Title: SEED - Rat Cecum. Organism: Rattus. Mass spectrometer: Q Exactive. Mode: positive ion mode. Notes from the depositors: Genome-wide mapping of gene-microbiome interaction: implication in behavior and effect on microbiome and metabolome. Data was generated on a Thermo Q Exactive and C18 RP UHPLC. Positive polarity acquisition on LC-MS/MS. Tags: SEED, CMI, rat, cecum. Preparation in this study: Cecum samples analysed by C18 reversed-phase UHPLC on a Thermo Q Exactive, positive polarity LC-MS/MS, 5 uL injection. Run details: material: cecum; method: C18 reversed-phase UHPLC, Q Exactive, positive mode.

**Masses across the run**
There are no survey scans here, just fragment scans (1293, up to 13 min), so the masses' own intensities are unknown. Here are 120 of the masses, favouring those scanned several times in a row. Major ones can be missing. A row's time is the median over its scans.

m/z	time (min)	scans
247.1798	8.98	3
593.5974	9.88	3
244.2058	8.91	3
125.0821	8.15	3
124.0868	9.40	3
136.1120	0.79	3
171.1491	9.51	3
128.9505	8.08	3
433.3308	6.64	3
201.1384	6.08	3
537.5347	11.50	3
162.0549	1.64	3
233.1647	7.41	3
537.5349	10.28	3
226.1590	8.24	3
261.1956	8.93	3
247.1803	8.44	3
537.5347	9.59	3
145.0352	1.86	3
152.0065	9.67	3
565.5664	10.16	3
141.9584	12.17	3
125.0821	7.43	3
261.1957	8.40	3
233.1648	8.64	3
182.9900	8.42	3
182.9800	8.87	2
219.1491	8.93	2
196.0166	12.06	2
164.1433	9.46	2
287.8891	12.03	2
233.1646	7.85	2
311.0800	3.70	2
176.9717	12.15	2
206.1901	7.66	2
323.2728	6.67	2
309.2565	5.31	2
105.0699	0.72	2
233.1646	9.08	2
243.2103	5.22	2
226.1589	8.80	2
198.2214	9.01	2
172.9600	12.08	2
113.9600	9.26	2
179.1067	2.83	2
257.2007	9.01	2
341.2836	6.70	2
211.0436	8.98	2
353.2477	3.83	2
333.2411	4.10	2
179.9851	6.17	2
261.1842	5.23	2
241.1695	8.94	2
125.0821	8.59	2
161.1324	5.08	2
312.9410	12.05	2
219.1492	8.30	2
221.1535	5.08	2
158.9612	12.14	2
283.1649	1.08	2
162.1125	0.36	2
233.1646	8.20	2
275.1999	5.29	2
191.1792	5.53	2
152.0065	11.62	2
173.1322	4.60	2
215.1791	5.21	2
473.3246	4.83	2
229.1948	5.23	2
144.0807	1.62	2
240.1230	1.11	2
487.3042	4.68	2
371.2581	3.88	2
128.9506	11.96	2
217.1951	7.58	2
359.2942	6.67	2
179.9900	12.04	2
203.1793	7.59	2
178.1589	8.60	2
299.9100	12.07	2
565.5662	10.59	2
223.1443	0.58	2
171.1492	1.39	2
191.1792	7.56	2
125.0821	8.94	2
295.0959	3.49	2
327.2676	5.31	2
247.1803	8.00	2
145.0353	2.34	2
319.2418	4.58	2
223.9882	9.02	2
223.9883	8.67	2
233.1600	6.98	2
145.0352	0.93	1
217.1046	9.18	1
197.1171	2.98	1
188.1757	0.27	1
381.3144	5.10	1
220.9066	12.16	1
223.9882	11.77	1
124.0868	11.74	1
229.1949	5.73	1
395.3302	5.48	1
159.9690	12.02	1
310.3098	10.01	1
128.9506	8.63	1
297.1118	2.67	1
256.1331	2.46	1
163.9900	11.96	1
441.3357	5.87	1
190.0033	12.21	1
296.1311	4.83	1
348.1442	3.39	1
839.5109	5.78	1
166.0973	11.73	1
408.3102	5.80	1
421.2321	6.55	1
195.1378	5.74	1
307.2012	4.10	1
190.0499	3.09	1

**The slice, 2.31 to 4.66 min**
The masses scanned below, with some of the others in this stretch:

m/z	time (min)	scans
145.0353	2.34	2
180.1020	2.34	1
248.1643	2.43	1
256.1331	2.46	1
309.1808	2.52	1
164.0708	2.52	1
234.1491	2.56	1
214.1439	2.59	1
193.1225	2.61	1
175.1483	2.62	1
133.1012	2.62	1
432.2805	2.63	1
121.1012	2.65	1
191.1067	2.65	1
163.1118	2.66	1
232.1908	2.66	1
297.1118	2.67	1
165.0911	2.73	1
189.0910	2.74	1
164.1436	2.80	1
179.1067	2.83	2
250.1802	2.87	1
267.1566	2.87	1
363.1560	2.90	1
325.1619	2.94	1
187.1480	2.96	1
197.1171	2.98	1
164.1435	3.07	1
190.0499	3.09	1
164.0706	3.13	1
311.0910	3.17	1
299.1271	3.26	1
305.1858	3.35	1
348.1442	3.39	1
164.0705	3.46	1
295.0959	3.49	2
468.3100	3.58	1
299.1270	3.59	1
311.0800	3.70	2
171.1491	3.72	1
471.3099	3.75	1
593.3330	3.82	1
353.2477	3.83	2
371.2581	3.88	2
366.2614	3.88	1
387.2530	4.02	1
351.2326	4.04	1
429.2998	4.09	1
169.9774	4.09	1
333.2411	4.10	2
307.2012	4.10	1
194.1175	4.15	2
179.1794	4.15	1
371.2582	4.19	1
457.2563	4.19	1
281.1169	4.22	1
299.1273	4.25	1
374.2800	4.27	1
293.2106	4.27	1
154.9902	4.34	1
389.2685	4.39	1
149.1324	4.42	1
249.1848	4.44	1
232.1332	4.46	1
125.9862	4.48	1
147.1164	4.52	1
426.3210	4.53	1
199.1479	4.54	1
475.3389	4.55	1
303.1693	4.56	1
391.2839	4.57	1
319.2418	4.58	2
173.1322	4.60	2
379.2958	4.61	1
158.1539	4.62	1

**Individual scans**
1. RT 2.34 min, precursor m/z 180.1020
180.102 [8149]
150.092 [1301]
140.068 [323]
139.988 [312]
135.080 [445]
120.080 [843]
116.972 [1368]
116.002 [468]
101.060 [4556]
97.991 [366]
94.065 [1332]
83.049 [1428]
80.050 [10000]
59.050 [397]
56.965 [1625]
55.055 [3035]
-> Ion formula C10H14NO2+; adduct and structure open.
Annotated peaks:
  180.102 C10H14NO2+ precursor
  150.092 C9H12NO+ (CH2O lost)
  135.080 C9H11O+ (CH3NO lost)
  120.080 C8H10N+ (C2H4O2 lost)
  101.060 C5H9O2+ (C5H5N lost)
  94.065 C6H8N+ (C4H6O2 lost)
  83.049 C5H7O+ (C5H7NO lost)
  80.050 C5H6N+
  55.055 C4H7+
Possible structures for C10H14NO2 [M]+ (probability):
  0.29 carboxybutylpyridinium, O=C(O)CCCC[n+]1ccccc1
  0.71 none of these

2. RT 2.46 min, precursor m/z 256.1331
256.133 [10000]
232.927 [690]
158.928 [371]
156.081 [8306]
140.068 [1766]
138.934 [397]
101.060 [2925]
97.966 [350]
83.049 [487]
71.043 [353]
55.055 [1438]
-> Likely formula C16H18NO2 ([M]+, ion C16H18NO2+). Likely class: Pyridines and derivatives.
Annotated peaks:
  256.133 C16H18NO2+ precursor
  156.081 C11H10N+
  101.060 C5H9O2+
  83.049 C5H7O+
  55.055 C4H7+
Possible structures for C16H18NO2 [M]+ (probability):
  0.18 O=C(O)CCCC[n+]1ccc(-c2ccccc2)cc1 (in silico)
  0.03 O=C(O)CCCC[n+]1cccc(-c2ccccc2)c1 (in silico)
  0.79 none of these

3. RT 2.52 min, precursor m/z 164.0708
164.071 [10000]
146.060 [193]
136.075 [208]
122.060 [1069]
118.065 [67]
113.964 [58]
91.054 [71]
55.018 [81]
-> Likely formula C9H9NO2 ([M+H]+, ion C9H10NO2+).
Annotated peaks:
  164.071 C9H10NO2+ precursor
  146.060 C9H8NO+ (H2O lost)
  136.075 C8H10NO+ (CO lost)
  122.060 C7H8NO+ (C2H2O lost)
  118.065 C8H8N+ (CH2O2 lost)
  91.054 C7H7+ (C2H3NO2 lost)
  55.018 C3H3O+
Possible structures for C9H9NO2 [M+H]+ (probability):
  0.06 7-Hydroxy-3,4-dihydrocarbostyril, O=C1CCc2ccc(O)cc2N1
  0.03 O=C1CCc2cc(O)ccc2N1
  0.03 O=C1CCc2cccc(O)c2N1
  0.88 none of these

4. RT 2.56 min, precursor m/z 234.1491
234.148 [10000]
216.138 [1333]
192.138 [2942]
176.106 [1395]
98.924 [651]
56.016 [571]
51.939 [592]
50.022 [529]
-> Ion formula C14H20NO2+; adduct and structure open.
Annotated peaks:
  234.148 C14H20NO2+ precursor
  216.138 C14H18NO+ (H2O lost)
  192.138 C12H18NO+ (C2H2O lost)
  176.106 C11H14NO+ (C3H6O lost)

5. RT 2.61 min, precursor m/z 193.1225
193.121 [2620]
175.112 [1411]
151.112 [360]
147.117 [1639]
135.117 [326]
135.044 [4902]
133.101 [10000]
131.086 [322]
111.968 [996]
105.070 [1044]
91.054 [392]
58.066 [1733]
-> Ion formula C12H17O2+; adduct and structure open.
Annotated peaks:
  193.121 C12H17O2+ precursor
  175.112 C12H15O+ (H2O lost)
  147.117 C11H15+ (CH2O2 lost)
  135.044 C8H7O2+ (C4H10 lost)
  133.101 C10H13+ (C2H4O2 lost)
  105.070 C8H9+ (C4H8O2 lost)

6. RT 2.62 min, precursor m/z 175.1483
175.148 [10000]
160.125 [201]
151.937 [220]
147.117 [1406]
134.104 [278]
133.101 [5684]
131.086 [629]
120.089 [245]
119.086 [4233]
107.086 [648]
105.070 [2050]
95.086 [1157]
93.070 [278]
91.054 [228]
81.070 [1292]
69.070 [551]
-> Ion formula C13H19+; adduct and structure open.
Annotated peaks:
  175.148 C13H19+ precursor
  147.117 C11H15+ (C2H4 lost)
  133.101 C10H13+ (C3H6 lost)
  131.086 C10H11+ (C3H8 lost)
  119.086 C9H11+ (C4H8 lost)
  107.086 C8H11+ (C5H8 lost)
  105.070 C8H9+ (C5H10 lost)
  95.086 C7H11+ (C6H8 lost)
  93.070 C7H9+ (C6H10 lost)
  91.054 C7H7+ (C6H12 lost)
  81.070 C6H9+ (C7H10 lost)
  69.070 C5H9+
Possible structures for C13H20O [M+H-H2O]+ (probability):
  0.12 2,5,5-trimethyl-1,3,6,7-tetrahydronaphthalen-2-ol, CC1(O)CC=C2C(=CCCC2(C)C)C1
  0.03 CC1=CC2=CC(O)CC(C)(C)C2CC1 (in silico)
  0.85 none of these

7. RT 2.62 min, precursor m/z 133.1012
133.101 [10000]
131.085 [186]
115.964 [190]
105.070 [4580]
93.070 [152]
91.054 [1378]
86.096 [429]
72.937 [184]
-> Ion formula C10H13+; adduct and structure open.
Annotated peaks:
  133.101 C10H13+ precursor
  105.070 C8H9+ (C2H4 lost)
  91.054 C7H7+ (C3H6 lost)

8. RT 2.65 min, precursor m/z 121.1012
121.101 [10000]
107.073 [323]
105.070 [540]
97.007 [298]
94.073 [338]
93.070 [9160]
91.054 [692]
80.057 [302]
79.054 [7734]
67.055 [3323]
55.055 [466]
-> Ion formula C9H13+; adduct and structure open.
Annotated peaks:
  121.101 C9H13+ precursor
  105.070 C8H9+ (CH4 lost)
  93.070 C7H9+ (C2H4 lost)
  91.054 C7H7+ (C2H6 lost)
  79.054 C6H7+ (C3H6 lost)
  67.055 C5H7+ (C4H6 lost)
  55.055 C4H7+ (C5H6 lost)

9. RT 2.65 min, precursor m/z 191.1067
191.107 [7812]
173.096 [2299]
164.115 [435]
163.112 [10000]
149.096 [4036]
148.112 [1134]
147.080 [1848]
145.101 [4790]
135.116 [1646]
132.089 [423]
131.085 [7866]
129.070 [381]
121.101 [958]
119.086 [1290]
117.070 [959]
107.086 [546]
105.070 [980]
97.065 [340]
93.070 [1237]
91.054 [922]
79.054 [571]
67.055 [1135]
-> Ion formula C12H15O2+; adduct and structure open.
Annotated peaks:
  191.107 C12H15O2+ precursor
  173.096 C12H13O+ (H2O lost)
  163.112 C11H15O+ (CO lost)
  149.096 C10H13O+ (C2H2O lost)
  147.080 C10H11O+ (C2H4O lost)
  145.101 C11H13+ (CH2O2 lost)
  135.116 C10H15+ (C2O2 lost)
  131.085 C10H11+ (C2H4O2 lost)
  121.101 C9H13+ (C3H2O2 lost)
  119.086 C9H11+ (C3H4O2 lost)
  117.070 C9H9+ (C3H6O2 lost)
  107.086 C8H11+ (C4H4O2 lost)
  105.070 C8H9+ (C4H6O2 lost)
  93.070 C7H9+ (C5H6O2 lost)
  91.054 C7H7+
  79.054 C6H7+
  67.055 C5H7+

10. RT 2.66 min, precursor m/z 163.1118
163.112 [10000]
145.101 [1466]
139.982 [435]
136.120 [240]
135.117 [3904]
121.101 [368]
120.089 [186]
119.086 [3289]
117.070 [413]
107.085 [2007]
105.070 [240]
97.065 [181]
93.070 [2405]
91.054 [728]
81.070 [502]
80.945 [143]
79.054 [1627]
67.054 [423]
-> Ion formula C11H15O+; adduct and structure open.
Annotated peaks:
  163.112 C11H15O+ precursor
  145.101 C11H13+ (H2O lost)
  135.117 C10H15+ (CO lost)
  121.101 C9H13+ (C2H2O lost)
  119.086 C9H11+ (C2H4O lost)
  117.070 C9H9+ (C2H6O lost)
  107.085 C8H11+ (C3H4O lost)
  105.070 C8H9+ (C3H6O lost)
  97.065 C6H9O+ (C5H6 lost)
  93.070 C7H9+ (C4H6O lost)
  91.054 C7H7+ (C4H8O lost)
  81.070 C6H9+ (C5H6O lost)
  79.054 C6H7+ (C5H8O lost)
  67.054 C5H7+ (C6H8O lost)

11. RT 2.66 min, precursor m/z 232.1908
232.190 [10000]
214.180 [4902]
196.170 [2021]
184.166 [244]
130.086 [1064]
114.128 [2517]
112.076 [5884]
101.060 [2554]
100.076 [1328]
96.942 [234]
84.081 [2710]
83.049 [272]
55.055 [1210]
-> Likely formula C12H25NO3 ([M+H]+, ion C12H26NO3+).
Annotated peaks:
  232.190 C12H26NO3+ precursor
  214.180 C12H24NO2+ (H2O lost)
  196.170 C12H22NO+ (2 H2O lost)
  130.086 C6H12NO2+
  114.128 C7H16N+
  112.076 C6H10NO+
  101.060 C5H9O2+
  100.076 C5H10NO+
  84.081 C5H10N+
  83.049 C5H7O+
  55.055 C4H7+

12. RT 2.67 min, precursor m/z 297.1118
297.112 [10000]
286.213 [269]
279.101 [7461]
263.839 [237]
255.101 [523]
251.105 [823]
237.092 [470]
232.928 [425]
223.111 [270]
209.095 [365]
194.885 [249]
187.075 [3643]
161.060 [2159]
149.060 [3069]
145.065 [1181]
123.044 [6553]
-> Ion formula C18H17O4+; adduct and structure open.
Annotated peaks:
  297.112 C18H17O4+ precursor
  279.101 C18H15O3+ (H2O lost)
  255.101 C16H15O3+ (C2H2O lost)
  209.095 C15H13O+ (C3H4O3 lost)
  187.075 C12H11O2+
  161.060 C10H9O2+
  149.060 C9H9O2+
  145.065 C10H9O+
  123.044 C7H7O2+

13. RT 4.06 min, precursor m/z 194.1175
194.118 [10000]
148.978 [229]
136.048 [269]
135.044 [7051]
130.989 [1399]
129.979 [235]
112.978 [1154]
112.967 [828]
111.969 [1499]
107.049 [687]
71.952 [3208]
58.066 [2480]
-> Likely formula C11H16NO2 ([M]+, ion C11H16NO2+).
Annotated peaks:
  194.118 C11H16NO2+ precursor
  135.044 C8H7O2+ (C3H9N lost)
  107.049 C7H7O+ (C4H9NO lost)
  58.066 C3H8N+
Possible structures for C11H16NO2 [M]+ (probability):
  0.48 (4-carboxyphenyl)methyl-trimethylazanium, C[N+](C)(C)Cc1ccc(C(=O)O)cc1
  0.03 (3-carboxyphenyl)methyl-trimethylazanium, C[N+](C)(C)Cc1cccc(C(=O)O)c1
  0.49 none of these

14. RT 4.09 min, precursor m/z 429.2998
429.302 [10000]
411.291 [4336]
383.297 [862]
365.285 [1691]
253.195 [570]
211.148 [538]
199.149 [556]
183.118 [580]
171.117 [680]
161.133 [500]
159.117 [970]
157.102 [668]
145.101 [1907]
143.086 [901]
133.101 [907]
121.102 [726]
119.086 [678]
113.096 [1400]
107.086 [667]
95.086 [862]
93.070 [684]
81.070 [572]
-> Likely formula C27H40O4 ([M+H]+, ion C27H41O4+).
Annotated peaks:
  429.302 C27H41O4+ precursor
  365.285 C26H37O+ (CH2O2 + H2O lost)
  253.195 C19H25+
  211.148 C16H19+
  199.149 C15H19+
  171.117 C13H15+
  161.133 C12H17+
  159.117 C12H15+
  145.101 C11H13+
  143.086 C11H11+
  133.101 C10H13+
  121.102 C9H13+
  119.086 C9H11+
  113.096 C7H13O+
  107.086 C8H11+
  95.086 C7H11+
  93.070 C7H9+
  81.070 C6H9+
Possible structures for C27H40O4 [M+H]+ (probability):
  0.17 17(20)-Dehydrocryptogenin, CC(C(=O)CCC(C)CO)=C1C(=O)CC2C3CC=C4CC(O)CCC4(C)C3CCC12C
  0.83 none of these

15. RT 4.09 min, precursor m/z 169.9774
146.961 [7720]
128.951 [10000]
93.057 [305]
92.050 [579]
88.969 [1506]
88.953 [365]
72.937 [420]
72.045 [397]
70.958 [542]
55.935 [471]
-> Reads as inorganic or metal-containing ion.

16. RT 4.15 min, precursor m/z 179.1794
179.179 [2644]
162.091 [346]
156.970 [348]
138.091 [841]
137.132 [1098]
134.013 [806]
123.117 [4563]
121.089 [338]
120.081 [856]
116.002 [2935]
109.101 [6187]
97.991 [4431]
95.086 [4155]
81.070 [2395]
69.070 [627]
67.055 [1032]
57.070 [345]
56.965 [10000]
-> Ion formula C13H23+; adduct and structure open.
Annotated peaks:
  179.179 C13H23+ precursor
  137.132 C10H17+ (C3H6 lost)
  123.117 C9H15+ (C4H8 lost)
  109.101 C8H13+ (C5H10 lost)
  95.086 C7H11+ (C6H12 lost)
  81.070 C6H9+ (C7H14 lost)
  69.070 C5H9+
  67.055 C5H7+

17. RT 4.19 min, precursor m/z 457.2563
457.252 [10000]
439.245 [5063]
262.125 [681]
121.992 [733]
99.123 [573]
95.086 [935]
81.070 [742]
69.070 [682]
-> Precursor loses H2O to 439.245. Small ions: 95.086 C7H11+, 81.070 C6H9+, 69.070 C5H9+. No formula scored well. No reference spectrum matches.

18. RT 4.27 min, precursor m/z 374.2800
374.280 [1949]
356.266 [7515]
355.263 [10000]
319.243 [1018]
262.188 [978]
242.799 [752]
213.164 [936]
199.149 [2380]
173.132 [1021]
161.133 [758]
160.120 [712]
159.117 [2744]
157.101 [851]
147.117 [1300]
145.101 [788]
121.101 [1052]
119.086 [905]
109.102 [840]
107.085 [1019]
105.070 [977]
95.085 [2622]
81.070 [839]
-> Small ions: 161.133 C12H17+, 159.117 C12H15+, 157.101 C12H13+, 147.117 C11H15+, 145.101 C11H13+, 121.101 C9H13+, 119.086 C9H11+, 109.102 C8H13+, 107.085 C8H11+, 105.070 C8H9+, 95.085 C7H11+, 81.070 C6H9+. No formula scored well. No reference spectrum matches.

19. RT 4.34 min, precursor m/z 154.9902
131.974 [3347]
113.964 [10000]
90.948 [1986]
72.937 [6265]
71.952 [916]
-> Reads as inorganic or metal-containing ion.

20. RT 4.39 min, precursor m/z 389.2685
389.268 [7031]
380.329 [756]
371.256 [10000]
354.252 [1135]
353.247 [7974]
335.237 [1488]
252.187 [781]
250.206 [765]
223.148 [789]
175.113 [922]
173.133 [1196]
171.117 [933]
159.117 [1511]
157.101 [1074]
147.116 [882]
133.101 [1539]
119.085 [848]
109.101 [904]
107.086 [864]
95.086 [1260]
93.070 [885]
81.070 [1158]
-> Likely formula C24H40O6 ([M+H-2H2O]+, ion C24H37O4+). Likely class: Steroids and steroid derivatives.
Annotated peaks:
  389.268 C24H37O4+ precursor
  371.256 C24H35O3+ (H2O lost)
  353.247 C24H33O2+ (2 H2O lost)
  335.237 C24H31O+ (3 H2O lost)
  175.113 C12H15O+
  173.133 C13H17+
  171.117 C13H15+
  159.117 C12H15+
  157.101 C12H13+
  147.116 C11H15+
  133.101 C10H13+
  119.085 C9H11+
  109.101 C8H13+
  107.086 C8H11+
  95.086 C7H11+
  93.070 C7H9+
  81.070 C6H9+
Possible structures (probability):
  0.11 3beta,7alpha,12alpha-Trihydroxychol-5-en-24-oic Acid, CC(CCC(=O)O)C1CCC2C3C(O)C=C4CC(O)CCC4(C)C3CC(O)C12C as [M+H-H2O]+
  0.05 CC(CCC(=O)O)C1CCC2C3C(O)C(O)C4CC(O)CCC4(C)C3CC(O)C12C as [M+H-2H2O]+
  0.04 CC(CCC(=O)O)C1CCC2C3C(=O)C(O)C4CC(O)CCC4(C)C3CCC12C as [M+H-H2O]+
  0.80 none of these

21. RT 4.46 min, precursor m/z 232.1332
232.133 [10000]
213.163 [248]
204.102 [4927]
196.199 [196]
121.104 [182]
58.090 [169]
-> Likely formula C14H17NO2 ([M+H]+, ion C14H18NO2+).
Annotated peaks:
  232.133 C14H18NO2+ precursor
  204.102 C12H14NO2+ (C2H4 lost)

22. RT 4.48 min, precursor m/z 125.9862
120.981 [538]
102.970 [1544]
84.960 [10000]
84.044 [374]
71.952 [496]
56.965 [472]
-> Reads as calcium adduct ion (CaC3H4NO2+).

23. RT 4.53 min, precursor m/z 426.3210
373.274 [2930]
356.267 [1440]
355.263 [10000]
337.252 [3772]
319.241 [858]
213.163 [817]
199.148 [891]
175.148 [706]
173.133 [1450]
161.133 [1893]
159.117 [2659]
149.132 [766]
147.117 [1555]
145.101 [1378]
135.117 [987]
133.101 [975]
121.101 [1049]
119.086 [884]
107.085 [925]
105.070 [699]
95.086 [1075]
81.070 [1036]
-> [M+NH4]+ of C24H40O5, probably Muricholic acid, CC(CCC(=O)O)C1CCC2C3C(O)C(O)C4CC(O)CCC4(C)C3CCC12C. Likely class: Steroids and steroid derivatives.
Annotated peaks:
  373.274 C24H37O3+ (2 H2O + NH3 lost)
  355.263 C24H35O2+
  337.252 C24H33O+
  213.163 C16H21+
  199.148 C15H19+
  175.148 C13H19+
  173.133 C13H17+
  161.133 C12H17+
  159.117 C12H15+
  149.132 C11H17+
  147.117 C11H15+
  145.101 C11H13+
  135.117 C10H15+
  133.101 C10H13+
  121.101 C9H13+
  119.086 C9H11+
  107.085 C8H11+
  105.070 C8H9+
  95.086 C7H11+
  81.070 C6H9+
Possible structures for C24H40O5 [M+NH4]+ (probability):
  0.73 Muricholic acid, CC(CCC(=O)O)C1CCC2C3C(O)C(O)C4CC(O)CCC4(C)C3CCC12C
  0.05 CC(CCC(=O)O)C1CCC2C3C(O)CC4CC(O)CCC4(C)C3C(O)CC12C
  0.22 none of these

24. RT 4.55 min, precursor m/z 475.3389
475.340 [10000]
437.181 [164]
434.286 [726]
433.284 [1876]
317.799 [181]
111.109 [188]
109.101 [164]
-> Tentative composition C29H47O5+. Another ion of the same compound would help confirm this.

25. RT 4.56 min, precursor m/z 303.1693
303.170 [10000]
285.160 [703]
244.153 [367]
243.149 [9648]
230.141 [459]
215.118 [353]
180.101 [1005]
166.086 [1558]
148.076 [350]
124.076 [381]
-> Tentatively CCC1=C(C)C(=O)NC1=Cc1[nH]c(C)c(CCC(=O)O)c1C or a related isomer (C17H22N2O3, [M+H]+).
Annotated peaks:
  303.170 C17H23N2O3+ precursor
  285.160 C17H21N2O2+ (H2O lost)
  243.149 C15H19N2O+ (C2H4O2 lost)
  180.101 C10H14NO2+
  166.086 C9H12NO2+
Possible structures for C17H22N2O3 [M+H]+ (probability):
  0.29 CCC1=C(C)C(=O)NC1=Cc1[nH]c(C)c(CCC(=O)O)c1C
  0.05 CCC1=C(CC)C(=Cc2[nH]cc(CCC(=O)O)c2C)NC1=O
  0.04 CCC1=C(C)C(=O)NC1=Cc1cc(C)c(CCCC(=O)O)[nH]1
  0.62 none of these

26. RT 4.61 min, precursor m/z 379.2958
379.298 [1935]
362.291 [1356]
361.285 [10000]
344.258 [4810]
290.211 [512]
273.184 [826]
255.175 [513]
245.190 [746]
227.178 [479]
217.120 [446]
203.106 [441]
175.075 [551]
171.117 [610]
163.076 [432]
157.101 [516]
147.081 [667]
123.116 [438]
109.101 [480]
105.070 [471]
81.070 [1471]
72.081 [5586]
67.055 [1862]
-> Likely formula C22H38N2O3 ([M+H]+, ion C22H39N2O3+).
Annotated peaks:
  379.298 C22H39N2O3+ precursor
  361.285 C22H37N2O2+ (H2O lost)
  344.258 C22H34NO2+ (H2O + NH3 lost)
  290.211 C18H28NO2+ (C4H11NO lost)
  245.190 C17H25O+
  203.106 C13H15O2+
  175.075 C11H11O2+
  171.117 C13H15+
  163.076 C10H11O2+
  157.101 C12H13+
  147.081 C10H11O+
  123.116 C9H15+
  109.101 C8H13+
  105.070 C8H9+
  81.070 C6H9+
  72.081 C4H10N+
  67.055 C5H7+

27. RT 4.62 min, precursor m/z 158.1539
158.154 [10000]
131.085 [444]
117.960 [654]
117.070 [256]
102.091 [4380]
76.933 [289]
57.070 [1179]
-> Likely formula C9H19NO ([M+H]+, ion C9H20NO+). This scan alone may not settle the call.
Annotated peaks:
  158.154 C9H20NO+ precursor
  102.091 C5H12NO+ (C4H8 lost)
  57.070 C4H9+

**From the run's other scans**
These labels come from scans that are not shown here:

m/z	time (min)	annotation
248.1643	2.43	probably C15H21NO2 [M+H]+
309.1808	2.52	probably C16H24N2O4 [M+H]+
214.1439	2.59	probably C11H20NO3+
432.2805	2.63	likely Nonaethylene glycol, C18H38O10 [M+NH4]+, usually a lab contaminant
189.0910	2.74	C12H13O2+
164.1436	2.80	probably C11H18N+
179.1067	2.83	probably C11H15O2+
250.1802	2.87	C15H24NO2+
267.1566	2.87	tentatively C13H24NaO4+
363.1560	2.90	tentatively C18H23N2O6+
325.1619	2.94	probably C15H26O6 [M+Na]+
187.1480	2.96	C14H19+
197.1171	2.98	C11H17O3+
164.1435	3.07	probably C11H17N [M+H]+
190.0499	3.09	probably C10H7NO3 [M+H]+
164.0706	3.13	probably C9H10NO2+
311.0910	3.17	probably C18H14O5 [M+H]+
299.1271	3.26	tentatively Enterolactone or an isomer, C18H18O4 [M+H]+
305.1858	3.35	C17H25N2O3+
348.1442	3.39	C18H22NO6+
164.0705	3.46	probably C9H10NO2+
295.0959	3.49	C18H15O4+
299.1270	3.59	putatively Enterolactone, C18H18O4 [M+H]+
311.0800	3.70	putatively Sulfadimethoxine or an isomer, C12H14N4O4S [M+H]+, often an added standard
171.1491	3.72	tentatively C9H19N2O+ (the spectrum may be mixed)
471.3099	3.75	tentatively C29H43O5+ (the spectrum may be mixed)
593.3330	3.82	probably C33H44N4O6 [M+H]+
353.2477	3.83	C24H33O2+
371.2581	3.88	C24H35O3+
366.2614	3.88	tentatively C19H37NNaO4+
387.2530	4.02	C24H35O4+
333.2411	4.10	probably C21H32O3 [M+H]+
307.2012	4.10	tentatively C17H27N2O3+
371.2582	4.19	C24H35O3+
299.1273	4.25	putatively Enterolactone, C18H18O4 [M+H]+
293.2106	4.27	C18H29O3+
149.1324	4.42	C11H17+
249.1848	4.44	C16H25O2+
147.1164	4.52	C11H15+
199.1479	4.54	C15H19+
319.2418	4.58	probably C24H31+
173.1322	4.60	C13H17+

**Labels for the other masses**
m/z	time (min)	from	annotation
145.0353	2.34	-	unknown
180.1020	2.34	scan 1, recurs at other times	C10H14NO2+ (perhaps background, or a peak's tail)
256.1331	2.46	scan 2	probably C16H18NO2 [M]+
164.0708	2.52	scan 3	probably C9H9NO2 [M+H]+
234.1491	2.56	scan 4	C14H20NO2+
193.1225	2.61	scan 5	C12H17O2+
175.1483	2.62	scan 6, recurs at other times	C13H19+ (perhaps background, or a peak's tail)
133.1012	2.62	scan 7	C10H13+
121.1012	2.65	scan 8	C9H13+
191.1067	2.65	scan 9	C12H15O2+
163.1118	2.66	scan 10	C11H15O+
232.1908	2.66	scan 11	probably C12H25NO3 [M+H]+
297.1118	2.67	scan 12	C18H17O4+
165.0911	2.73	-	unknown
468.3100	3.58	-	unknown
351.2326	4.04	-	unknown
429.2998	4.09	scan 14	probably C27H40O4 [M+H]+
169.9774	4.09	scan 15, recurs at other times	probably an inorganic or metal-containing ion (perhaps background, or a peak's tail)
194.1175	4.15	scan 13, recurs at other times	probably C11H16NO2 [M]+ (perhaps background, or a peak's tail)
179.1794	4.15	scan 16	C13H23+
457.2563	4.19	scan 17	unknown
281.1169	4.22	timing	probably [M+H-H2O]+ of the molecule that gives 299.1273 (putatively Enterolactone)
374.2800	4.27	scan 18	unknown
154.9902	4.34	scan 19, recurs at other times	probably an inorganic or metal-containing ion (perhaps background, or a peak's tail)
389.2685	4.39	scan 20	probably C24H40O6 [M+H-2H2O]+
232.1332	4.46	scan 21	probably C14H17NO2 [M+H]+
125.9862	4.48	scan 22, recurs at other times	probably a calcium adduct ion (perhaps background, or a peak's tail)
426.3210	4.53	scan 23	likely Muricholic acid, C24H40O5 [M+NH4]+
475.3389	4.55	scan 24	tentatively C29H47O5+
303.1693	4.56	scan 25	tentatively CCC1=C(C)C(=O)NC1=Cc1[nH]c(C)c(CCC(=O)O)c1C or an isomer, C17H22N2O3 [M+H]+
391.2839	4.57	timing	probably [M+H-H2O]+ of the molecule that gives 426.3210 (likely Muricholic acid)
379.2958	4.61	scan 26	probably C22H38N2O3 [M+H]+
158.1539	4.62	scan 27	probably C9H19NO [M+H]+

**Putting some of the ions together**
- At 4.25 min, 2 masses probably come from one molecule, putatively Enterolactone (C18H18O4): 299.1273 [M+H]+ and 281.1169 [M+H-H2O]+.
- At 4.53 min, 2 masses probably come from one molecule, likely Muricholic acid (C24H40O5): 426.3210 [M+NH4]+ and 391.2839 [M+H-H2O]+.